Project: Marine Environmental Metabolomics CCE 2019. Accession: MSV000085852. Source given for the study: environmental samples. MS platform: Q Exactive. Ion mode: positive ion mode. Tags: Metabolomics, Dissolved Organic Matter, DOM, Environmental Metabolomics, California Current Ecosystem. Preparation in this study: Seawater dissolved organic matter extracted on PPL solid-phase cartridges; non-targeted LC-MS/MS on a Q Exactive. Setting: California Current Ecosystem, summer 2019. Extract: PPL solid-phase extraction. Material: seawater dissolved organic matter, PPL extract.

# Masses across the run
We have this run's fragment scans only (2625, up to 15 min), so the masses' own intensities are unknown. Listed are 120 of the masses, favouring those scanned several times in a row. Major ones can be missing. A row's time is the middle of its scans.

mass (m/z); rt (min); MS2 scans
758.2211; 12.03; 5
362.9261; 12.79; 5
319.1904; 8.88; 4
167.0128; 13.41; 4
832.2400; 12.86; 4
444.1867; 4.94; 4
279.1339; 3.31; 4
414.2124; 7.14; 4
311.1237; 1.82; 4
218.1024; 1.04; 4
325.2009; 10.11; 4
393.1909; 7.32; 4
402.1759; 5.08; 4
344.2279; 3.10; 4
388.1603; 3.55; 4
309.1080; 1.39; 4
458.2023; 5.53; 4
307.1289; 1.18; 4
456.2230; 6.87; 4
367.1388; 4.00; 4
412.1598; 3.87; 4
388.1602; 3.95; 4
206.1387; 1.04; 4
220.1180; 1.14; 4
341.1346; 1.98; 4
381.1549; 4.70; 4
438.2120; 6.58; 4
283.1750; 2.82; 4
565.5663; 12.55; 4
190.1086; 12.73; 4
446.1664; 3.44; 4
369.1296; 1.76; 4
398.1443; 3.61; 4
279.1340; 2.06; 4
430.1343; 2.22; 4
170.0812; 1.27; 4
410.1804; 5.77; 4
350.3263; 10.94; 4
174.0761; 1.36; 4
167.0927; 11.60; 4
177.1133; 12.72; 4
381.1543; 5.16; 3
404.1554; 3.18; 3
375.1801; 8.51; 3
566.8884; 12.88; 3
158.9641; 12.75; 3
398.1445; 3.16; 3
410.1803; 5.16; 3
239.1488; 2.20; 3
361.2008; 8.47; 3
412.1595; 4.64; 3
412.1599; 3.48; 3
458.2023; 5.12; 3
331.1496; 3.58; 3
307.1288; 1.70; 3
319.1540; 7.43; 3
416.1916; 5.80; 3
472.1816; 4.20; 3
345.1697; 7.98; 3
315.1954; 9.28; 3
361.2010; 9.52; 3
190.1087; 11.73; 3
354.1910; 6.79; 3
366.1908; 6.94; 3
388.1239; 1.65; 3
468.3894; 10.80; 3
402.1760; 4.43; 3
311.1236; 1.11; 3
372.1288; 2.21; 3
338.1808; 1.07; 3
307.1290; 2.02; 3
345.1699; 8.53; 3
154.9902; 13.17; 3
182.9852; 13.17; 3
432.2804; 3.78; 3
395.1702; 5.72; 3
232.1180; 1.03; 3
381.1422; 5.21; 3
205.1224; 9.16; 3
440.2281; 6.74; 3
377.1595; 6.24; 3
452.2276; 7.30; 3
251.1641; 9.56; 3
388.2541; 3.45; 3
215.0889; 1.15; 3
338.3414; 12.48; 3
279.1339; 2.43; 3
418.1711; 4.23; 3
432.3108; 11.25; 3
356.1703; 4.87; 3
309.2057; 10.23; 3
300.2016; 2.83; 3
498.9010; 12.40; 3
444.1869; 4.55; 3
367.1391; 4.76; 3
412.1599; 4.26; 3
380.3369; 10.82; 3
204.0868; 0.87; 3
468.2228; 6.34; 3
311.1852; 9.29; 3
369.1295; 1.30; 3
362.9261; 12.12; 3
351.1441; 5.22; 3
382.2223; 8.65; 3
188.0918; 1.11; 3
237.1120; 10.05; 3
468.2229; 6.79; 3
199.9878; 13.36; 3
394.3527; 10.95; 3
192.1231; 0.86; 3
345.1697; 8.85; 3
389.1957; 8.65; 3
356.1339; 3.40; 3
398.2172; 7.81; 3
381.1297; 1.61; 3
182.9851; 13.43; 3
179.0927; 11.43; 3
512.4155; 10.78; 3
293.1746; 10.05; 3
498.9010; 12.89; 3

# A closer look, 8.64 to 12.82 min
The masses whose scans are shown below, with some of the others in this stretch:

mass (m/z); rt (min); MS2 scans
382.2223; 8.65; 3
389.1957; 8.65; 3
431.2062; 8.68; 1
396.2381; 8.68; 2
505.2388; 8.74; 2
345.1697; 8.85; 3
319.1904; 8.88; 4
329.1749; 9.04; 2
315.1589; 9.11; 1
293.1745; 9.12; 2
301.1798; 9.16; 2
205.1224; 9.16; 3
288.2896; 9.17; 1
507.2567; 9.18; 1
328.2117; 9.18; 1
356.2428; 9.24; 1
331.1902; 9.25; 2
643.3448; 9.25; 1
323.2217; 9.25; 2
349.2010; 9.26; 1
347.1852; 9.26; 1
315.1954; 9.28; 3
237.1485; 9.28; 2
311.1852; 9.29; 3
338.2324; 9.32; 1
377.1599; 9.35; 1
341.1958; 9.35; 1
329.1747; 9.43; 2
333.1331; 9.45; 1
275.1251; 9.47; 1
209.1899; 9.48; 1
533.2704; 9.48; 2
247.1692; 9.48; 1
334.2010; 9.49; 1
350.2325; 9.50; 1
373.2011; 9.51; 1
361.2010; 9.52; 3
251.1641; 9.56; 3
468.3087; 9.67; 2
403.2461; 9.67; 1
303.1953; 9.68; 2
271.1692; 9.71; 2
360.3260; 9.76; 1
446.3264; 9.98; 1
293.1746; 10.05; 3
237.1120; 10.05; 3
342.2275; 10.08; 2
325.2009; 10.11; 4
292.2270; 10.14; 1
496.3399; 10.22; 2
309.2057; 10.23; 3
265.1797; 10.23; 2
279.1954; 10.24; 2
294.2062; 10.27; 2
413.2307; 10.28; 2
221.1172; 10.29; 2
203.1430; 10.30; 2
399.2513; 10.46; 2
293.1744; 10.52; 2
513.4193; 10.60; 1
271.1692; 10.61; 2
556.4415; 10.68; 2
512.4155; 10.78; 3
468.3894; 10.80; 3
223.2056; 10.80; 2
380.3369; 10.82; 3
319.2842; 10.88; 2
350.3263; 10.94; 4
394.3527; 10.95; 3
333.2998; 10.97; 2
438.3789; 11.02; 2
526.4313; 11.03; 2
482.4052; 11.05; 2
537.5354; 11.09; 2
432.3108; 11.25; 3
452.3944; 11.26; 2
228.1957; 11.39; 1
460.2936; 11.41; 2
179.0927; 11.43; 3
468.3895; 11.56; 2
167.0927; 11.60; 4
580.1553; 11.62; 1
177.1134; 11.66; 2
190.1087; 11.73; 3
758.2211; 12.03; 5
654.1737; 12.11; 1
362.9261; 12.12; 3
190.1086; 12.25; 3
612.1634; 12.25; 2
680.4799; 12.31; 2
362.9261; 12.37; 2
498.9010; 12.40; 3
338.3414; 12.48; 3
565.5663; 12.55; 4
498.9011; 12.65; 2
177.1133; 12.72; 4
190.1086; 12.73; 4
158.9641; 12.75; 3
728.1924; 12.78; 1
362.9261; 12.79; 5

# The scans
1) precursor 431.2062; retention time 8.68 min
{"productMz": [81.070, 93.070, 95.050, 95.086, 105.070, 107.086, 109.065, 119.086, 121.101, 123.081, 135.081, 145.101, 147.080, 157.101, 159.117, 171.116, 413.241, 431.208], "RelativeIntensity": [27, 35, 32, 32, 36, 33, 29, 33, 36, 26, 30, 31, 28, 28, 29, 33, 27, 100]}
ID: Likely formula C24H30O7 ([M+H]+, ion C24H31O7+). Estimated probability 0.79.
Candidates for C24H30O7 [M+H]+, with the chance of each:
  Terretonin C, C=C1CC2(O)C3(C)CCC(=O)C(C)(C)C3=C(O)C(=O)C2(C)C2C(=O)OC(C)C(=O)C12C: 15%
  COC(=O)C1C(O)C2=CC(=O)CCC2(C)C23OC2CC2(C)C(CCC24CCC(=O)O4)C13: 7%
  CC1OC2OC(=O)C3(C)CC4=C(CO)C5=C(CCC4(C)C(C1=O)C23)C(C)(C)OC(=O)C5: 6%
  not listed: 72%

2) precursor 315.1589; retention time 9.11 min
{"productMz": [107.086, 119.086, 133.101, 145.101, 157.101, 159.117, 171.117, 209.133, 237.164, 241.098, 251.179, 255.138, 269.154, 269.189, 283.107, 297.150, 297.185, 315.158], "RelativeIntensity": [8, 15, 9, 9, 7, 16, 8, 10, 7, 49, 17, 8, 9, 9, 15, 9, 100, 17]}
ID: Ion formula C19H23O4+; adduct and structure open. Some main peaks are unassigned, so the spectrum may be mixed.

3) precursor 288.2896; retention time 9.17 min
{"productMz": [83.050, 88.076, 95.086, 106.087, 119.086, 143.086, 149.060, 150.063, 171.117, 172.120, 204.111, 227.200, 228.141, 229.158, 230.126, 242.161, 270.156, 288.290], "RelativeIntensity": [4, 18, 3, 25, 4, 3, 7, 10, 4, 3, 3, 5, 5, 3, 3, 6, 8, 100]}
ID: Ion formula C17H38NO2+; adduct and structure open.

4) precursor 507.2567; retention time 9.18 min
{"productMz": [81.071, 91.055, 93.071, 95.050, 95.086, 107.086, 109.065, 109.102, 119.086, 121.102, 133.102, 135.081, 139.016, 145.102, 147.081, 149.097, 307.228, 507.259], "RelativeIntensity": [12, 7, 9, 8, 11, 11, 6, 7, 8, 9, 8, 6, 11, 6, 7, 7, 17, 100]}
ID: Tentatively the lipid MGMG 16:4 (C25H40O9, [M+Na]+). This ion alone may not settle the call. Estimated probability 0.55.

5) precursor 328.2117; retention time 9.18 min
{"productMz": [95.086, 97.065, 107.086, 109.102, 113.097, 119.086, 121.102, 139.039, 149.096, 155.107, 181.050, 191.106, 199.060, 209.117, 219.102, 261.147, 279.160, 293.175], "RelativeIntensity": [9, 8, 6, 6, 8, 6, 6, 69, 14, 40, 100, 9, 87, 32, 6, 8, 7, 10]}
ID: Likely formula C17H26O5 ([M+NH4]+, ion C17H30NO5+). Estimated probability 0.83.

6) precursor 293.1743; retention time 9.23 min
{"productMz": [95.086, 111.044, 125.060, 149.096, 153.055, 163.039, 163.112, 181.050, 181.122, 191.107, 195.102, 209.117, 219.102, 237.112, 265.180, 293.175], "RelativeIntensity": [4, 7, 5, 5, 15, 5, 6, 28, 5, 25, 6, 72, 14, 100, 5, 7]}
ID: Appears at about the same time as scan 5, and the two masses fit one molecule, C17H26O5, as [M+NH4]+ there and [M+H-H2O]+ here. So this ion is probably C17H25O4+.

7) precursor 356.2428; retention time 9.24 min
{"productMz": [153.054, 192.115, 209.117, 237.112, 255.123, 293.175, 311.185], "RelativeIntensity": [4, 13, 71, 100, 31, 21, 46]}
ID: Likely formula C19H30O5 ([M+NH4]+, ion C19H34NO5+). Estimated probability 0.85.

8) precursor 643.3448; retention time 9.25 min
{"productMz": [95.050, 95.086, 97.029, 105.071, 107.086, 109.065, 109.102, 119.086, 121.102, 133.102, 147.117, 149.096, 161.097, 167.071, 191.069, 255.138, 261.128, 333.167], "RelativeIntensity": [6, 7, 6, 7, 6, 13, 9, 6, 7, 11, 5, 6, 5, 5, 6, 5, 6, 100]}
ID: Appears at about the same time as scan 5, and the two masses fit one molecule, C17H26O5, as [M+NH4]+ there and [2M+Na]+ here. Going by this scan only: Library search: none. Tentative formulas, best first: C31H51N2O12+, score 0.13. Low-mass fragments fit 133.102 C10H13+, 121.102 C9H13+, 109.102 C8H13+, 109.065 C7H9O+, 95.086 C7H11+.

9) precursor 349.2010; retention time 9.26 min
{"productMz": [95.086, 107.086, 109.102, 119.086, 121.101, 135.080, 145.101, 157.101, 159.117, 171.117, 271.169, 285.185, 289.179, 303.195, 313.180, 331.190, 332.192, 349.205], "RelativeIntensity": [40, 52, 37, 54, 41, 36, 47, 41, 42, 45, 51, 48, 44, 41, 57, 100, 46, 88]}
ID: Likely formula C20H28O5 ([M+H]+, ion C20H29O5+). Estimated probability 0.88.

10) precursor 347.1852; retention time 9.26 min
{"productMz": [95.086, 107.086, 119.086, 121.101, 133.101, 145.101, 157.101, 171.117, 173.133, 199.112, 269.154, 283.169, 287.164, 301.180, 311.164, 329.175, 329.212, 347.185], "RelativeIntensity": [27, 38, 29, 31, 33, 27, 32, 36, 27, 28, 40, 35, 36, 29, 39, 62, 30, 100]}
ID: Ion formula C20H27O5+; adduct and structure open. Estimated probability 1.00.

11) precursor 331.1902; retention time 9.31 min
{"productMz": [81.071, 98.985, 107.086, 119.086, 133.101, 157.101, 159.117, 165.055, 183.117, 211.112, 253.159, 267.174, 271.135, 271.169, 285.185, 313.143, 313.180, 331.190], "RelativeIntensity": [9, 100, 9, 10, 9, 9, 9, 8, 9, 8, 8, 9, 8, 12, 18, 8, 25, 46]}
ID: Ion formula C20H27O4+; adduct and structure open.

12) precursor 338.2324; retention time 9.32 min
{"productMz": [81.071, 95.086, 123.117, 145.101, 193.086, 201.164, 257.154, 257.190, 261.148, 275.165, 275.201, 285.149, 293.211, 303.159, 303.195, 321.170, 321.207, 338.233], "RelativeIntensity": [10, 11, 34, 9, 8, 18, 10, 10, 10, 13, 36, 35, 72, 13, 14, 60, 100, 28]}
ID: Likely formula C19H28O4 ([M+NH4]+, ion C19H32NO4+).

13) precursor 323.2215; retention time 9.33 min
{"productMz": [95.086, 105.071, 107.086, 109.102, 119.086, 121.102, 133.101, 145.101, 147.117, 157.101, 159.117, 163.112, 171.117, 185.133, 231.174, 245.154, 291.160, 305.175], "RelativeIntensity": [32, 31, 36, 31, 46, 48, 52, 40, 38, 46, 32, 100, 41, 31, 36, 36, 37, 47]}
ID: Likely formula C19H30O4 ([M+H]+, ion C19H31O4+). Estimated probability 0.83.
Candidates for C19H30O4 [M+H]+, with the chance of each:
  COC(=O)C1(C)CCCC2(C)C3CCC4(C)OCC3(CCC12)O4: 8%
  CC12CCC(O)CC1=CC(O)C1C2CCC2(C)C(O)C(O)CC12: 3%
  not listed: 89%

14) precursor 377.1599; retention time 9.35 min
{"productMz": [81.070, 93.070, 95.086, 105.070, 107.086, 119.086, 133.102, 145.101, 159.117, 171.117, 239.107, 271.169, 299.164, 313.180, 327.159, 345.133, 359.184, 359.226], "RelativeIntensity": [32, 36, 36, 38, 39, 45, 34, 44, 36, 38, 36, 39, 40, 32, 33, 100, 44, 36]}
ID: Best ion formula, uncertain: C20H25O7+. Estimated probability 0.77.

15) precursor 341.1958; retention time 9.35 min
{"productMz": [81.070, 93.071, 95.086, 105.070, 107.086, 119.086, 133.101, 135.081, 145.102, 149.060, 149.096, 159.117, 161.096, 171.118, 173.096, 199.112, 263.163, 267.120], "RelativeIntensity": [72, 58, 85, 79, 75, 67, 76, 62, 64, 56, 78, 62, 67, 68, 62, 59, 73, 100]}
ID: Best ion formula, uncertain: C18H29O6+. Estimated probability 0.59.

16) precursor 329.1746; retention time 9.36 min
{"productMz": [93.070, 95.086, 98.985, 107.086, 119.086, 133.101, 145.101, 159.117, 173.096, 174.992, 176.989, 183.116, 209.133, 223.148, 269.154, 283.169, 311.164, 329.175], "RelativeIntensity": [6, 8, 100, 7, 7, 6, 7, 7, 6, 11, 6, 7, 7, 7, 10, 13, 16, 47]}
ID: Ion formula C20H25O4+; adduct and structure open. Some main peaks are unassigned, so the spectrum may be mixed.

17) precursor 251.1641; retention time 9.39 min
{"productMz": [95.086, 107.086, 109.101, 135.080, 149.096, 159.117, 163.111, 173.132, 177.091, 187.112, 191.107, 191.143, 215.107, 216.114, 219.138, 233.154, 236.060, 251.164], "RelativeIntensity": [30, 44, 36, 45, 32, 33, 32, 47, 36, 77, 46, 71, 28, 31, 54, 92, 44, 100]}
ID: Likely formula C15H22O3 ([M+H]+, ion C15H23O3+). Estimated probability 0.85.

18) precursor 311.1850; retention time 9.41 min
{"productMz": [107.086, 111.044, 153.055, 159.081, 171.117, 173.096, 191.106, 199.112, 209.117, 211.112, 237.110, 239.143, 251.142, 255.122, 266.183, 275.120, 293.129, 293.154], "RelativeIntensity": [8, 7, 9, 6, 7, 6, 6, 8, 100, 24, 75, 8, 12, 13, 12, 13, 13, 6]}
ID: Best ion formula, uncertain: C17H27O5+.

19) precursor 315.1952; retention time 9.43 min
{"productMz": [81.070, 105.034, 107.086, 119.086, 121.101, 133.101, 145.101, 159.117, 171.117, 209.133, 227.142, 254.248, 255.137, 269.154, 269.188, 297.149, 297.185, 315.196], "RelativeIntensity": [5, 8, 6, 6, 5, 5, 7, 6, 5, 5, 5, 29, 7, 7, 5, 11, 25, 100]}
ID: Ion formula C20H27O3+; adduct and structure open. Estimated probability 0.99.

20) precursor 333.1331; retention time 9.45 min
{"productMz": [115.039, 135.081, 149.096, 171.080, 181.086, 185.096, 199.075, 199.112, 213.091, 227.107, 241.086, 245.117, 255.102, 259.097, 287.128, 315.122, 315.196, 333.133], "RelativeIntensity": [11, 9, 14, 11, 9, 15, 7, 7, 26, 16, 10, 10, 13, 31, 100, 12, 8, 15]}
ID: Likely formula C18H20O6 ([M+H]+, ion C18H21O6+). Estimated probability 0.89.

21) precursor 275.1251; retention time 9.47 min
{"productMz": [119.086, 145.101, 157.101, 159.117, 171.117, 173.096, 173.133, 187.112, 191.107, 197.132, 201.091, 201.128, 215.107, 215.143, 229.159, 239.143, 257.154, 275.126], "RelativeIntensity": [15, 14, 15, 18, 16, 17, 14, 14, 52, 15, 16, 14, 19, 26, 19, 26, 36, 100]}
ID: Likely formula C14H20O4 ([M+Na]+, ion C14H20NaO4+). This ion alone may not settle the call. Estimated probability 0.84.

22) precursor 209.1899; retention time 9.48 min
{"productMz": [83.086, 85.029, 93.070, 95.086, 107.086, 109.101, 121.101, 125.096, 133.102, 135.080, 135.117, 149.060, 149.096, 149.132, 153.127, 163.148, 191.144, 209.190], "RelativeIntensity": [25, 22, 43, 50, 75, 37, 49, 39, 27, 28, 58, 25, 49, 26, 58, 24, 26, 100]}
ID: Ion formula C14H25O+; adduct and structure open. Estimated probability 1.00.

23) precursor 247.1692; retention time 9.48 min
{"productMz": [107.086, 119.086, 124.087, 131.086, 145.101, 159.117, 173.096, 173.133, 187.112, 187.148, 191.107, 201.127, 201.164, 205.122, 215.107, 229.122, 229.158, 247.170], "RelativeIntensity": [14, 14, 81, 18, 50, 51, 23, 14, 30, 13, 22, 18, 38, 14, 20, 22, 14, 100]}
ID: Ion formula C16H23O2+; adduct and structure open. Estimated probability 1.00.

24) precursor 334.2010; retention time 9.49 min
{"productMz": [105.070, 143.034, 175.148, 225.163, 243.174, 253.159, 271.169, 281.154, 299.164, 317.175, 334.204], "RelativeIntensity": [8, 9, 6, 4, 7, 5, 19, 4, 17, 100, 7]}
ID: Likely formula C19H24O4 ([M+NH4]+, ion C19H28NO4+).

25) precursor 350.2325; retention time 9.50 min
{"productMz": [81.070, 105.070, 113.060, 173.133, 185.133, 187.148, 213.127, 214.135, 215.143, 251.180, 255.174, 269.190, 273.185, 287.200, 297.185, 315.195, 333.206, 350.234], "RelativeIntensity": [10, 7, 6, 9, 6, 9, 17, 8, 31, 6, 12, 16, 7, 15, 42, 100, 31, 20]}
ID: Likely formula C20H28O4 ([M+NH4]+, ion C20H32NO4+).

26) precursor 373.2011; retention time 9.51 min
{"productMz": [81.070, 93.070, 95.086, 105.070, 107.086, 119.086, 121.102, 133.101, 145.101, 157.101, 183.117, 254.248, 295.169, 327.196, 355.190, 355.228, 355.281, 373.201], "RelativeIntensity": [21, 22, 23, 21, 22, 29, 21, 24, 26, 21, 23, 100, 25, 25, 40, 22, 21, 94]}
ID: Ion formula C22H29O5+; adduct and structure open. Estimated probability 1.00.

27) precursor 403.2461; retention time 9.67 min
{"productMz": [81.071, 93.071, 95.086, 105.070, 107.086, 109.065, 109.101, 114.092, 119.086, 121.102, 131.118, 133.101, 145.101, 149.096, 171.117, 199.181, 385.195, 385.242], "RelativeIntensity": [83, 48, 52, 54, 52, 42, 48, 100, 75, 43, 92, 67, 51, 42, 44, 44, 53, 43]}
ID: Best ion formula, uncertain: C24H35O5+. A better scan would help confirm this. Estimated probability 0.57.

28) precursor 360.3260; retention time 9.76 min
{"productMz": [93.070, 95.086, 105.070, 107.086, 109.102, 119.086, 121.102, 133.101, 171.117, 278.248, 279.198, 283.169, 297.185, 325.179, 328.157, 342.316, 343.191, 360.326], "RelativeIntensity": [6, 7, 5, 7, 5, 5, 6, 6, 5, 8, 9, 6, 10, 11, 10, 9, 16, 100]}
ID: Best ion formula, uncertain: C24H42NO+. Estimated probability 0.57.
Candidates for C24H41NO [M+H]+, with the chance of each:
  CC(CCCN)C1CCC2C3CC=C4CC(O)CCC4(C)C3CCC12C: 13%
  CCCNC(C)C1CCC2C3CC=C4CC(O)CCC4(C)C3CCC12C: 8%
  CCCC(C)(N)C1CCC2C3CC=C4CC(O)CCC4(C)C3CCC21C: 5%
  CN(C)C(C)(C)C1CCC2C3CC=C4CC(O)CCC4(C)C3CCC21C: 5%
  not listed: 69%

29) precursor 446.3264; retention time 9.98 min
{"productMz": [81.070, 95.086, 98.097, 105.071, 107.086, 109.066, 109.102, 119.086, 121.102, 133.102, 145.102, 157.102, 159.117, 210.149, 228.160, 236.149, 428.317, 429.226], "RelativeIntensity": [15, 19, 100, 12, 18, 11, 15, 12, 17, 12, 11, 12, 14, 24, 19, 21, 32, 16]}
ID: Ion formula C27H44NO4+; adduct and structure open. Estimated probability 0.99.

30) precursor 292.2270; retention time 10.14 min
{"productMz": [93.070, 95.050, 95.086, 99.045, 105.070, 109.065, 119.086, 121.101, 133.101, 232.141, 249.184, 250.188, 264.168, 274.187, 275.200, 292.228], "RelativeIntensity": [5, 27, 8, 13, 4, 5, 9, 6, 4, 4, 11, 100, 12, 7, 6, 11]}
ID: Best ion formula, uncertain: C18H30NO2+.

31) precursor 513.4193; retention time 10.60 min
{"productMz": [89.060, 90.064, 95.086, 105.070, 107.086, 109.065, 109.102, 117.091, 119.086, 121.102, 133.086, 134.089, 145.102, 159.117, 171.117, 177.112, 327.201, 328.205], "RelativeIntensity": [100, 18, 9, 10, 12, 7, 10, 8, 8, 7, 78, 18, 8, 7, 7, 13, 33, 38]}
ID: Likely formula C26H54O8 ([M+NH4]+, ion C26H58NO8+). What was isolated is the M+1 isotope of that ion. Estimated probability 0.70.

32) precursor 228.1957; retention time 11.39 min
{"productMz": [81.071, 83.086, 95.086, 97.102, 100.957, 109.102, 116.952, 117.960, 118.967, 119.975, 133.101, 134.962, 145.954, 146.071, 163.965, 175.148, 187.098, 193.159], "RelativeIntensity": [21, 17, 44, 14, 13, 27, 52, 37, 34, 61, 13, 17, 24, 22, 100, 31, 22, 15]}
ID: Best ion formula, uncertain: C13H26NO2+. Some main peaks are unassigned, so the spectrum may be mixed.

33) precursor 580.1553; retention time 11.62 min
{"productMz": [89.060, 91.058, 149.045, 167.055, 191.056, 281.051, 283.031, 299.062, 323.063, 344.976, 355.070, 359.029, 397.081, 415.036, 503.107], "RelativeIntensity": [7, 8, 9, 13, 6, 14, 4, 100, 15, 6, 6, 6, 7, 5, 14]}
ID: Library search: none. No confident formula. Low-mass fragments fit 149.045 C5H9O5+, 89.060 C4H9O2+.

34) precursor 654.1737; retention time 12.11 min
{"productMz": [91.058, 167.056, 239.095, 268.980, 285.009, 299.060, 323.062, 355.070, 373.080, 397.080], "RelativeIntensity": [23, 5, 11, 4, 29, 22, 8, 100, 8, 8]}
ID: Reads as siloxane background ion. Estimated probability 0.95.

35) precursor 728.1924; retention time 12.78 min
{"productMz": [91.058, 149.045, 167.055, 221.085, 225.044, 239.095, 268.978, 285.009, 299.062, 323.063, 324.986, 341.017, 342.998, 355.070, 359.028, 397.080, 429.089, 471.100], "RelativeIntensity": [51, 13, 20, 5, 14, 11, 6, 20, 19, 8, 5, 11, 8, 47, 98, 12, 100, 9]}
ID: Reads as siloxane background ion. Estimated probability 0.95.

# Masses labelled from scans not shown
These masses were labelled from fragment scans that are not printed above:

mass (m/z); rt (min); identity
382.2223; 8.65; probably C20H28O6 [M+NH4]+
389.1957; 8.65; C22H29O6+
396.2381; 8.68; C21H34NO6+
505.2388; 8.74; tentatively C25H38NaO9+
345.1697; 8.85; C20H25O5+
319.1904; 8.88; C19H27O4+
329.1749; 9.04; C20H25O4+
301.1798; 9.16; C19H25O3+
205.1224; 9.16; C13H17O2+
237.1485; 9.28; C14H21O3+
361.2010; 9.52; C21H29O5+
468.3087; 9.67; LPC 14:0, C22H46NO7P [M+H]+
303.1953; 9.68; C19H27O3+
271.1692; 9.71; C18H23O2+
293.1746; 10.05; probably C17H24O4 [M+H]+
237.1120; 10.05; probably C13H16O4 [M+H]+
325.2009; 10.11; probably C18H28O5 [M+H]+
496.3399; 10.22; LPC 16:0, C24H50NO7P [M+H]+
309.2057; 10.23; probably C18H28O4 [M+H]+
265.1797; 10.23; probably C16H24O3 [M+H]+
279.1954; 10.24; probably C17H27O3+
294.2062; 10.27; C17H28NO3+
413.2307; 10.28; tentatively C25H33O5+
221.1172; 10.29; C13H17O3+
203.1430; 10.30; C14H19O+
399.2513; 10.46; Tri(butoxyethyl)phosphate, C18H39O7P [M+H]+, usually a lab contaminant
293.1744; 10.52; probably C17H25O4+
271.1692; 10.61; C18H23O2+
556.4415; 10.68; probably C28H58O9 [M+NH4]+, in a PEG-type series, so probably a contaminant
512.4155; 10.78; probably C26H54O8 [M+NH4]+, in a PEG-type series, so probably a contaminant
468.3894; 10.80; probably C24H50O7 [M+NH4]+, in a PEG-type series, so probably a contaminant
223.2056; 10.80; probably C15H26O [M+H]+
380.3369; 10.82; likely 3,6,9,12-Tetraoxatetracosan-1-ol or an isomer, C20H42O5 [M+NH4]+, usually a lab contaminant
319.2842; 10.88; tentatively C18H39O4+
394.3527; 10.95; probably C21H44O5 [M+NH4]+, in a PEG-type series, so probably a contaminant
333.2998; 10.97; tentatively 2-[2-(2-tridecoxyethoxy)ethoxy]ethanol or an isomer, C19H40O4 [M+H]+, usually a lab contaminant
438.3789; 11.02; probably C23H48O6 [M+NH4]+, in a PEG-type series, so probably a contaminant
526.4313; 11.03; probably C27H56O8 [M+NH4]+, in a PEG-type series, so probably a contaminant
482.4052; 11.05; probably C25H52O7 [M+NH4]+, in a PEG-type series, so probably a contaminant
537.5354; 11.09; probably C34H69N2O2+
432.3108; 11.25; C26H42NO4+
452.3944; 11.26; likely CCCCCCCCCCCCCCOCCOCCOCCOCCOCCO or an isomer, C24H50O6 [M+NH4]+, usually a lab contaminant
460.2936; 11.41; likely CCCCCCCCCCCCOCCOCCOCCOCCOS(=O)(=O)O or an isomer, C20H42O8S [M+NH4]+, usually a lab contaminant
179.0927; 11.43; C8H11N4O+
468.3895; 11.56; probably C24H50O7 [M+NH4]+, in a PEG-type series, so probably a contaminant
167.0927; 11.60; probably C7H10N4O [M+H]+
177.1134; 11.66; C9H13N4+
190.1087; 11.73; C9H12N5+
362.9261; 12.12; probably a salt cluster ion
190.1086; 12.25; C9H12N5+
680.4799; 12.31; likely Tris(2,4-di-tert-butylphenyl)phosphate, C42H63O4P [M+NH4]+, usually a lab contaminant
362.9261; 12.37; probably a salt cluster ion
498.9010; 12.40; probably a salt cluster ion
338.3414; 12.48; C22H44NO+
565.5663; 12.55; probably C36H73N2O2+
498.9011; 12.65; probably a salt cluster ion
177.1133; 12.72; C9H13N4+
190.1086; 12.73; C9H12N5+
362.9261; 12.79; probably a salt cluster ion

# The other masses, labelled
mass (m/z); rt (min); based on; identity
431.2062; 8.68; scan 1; probably C24H30O7 [M+H]+
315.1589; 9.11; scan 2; probably C19H23O4+ (the spectrum may be mixed)
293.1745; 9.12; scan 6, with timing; probably [M+H-H2O]+ of the molecule that gives 328.2117 (C17H26O5)
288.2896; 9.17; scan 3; probably C17H38NO2+
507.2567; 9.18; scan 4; tentatively MGMG 16:4, C25H40O9 [M+Na]+
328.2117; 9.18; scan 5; probably C17H26O5 [M+NH4]+
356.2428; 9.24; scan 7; probably C19H30O5 [M+NH4]+
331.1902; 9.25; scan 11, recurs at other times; probably C20H27O4+ (perhaps background, or a peak's tail)
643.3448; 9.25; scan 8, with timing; probably [2M+Na]+ of the molecule that gives 328.2117 (C17H26O5)
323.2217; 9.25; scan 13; probably C19H30O4 [M+H]+
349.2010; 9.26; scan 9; probably C20H28O5 [M+H]+
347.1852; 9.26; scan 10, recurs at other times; C20H27O5+ (perhaps background, or a peak's tail)
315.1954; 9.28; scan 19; C20H27O3+
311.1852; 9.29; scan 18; tentatively C17H27O5+
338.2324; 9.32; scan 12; probably C19H28O4 [M+NH4]+
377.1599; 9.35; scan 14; tentatively C20H25O7+
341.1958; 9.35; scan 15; tentatively C18H29O6+
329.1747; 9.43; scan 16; probably C20H25O4+ (the spectrum may be mixed)
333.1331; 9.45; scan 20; probably C18H20O6 [M+H]+
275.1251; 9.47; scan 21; probably C14H20O4 [M+Na]+
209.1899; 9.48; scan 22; C14H25O+
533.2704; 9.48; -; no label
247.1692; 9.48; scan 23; C16H23O2+
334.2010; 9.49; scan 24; probably C19H24O4 [M+NH4]+
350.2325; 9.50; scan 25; probably C20H28O4 [M+NH4]+
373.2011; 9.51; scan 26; C22H29O5+
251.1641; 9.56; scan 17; probably C15H22O3 [M+H]+
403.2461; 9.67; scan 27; tentatively C24H35O5+
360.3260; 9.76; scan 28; tentatively C24H42NO+
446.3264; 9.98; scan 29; C27H44NO4+
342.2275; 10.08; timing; probably [M+NH4]+ of the molecule that gives 325.2009 (C18H28O5)
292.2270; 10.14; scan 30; tentatively C18H30NO2+
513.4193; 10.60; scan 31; perhaps an isotope peak of C26H58NO8+
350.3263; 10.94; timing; probably [M+NH4]+ of the molecule that gives 333.2998 (tentatively 2-[2-(2-tridecoxyethoxy)ethoxy]ethanol or an isomer), usually a lab contaminant
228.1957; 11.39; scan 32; tentatively C13H26NO2+ (the spectrum may be mixed)
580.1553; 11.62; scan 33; no label
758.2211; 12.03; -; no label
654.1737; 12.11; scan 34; probably a siloxane background ion
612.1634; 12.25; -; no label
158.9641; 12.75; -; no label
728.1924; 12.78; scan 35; probably a siloxane background ion

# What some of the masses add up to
- At 9.18 min, 3 masses probably come from one molecule, C17H26O5: 328.2117 [M+NH4]+, 293.1745 [M+H-H2O]+ and 643.3448 [2M+Na]+.
- At 10.11 min, 2 masses probably come from one molecule, C18H28O5: 325.2009 [M+H]+ and 342.2275 [M+NH4]+.
- At 10.97 min, 2 masses probably come from one molecule, tentatively 2-[2-(2-tridecoxyethoxy)ethoxy]ethanol or an isomer (C19H40O4), usually a lab contaminant: 333.2998 [M+H]+ and 350.3263 [M+NH4]+.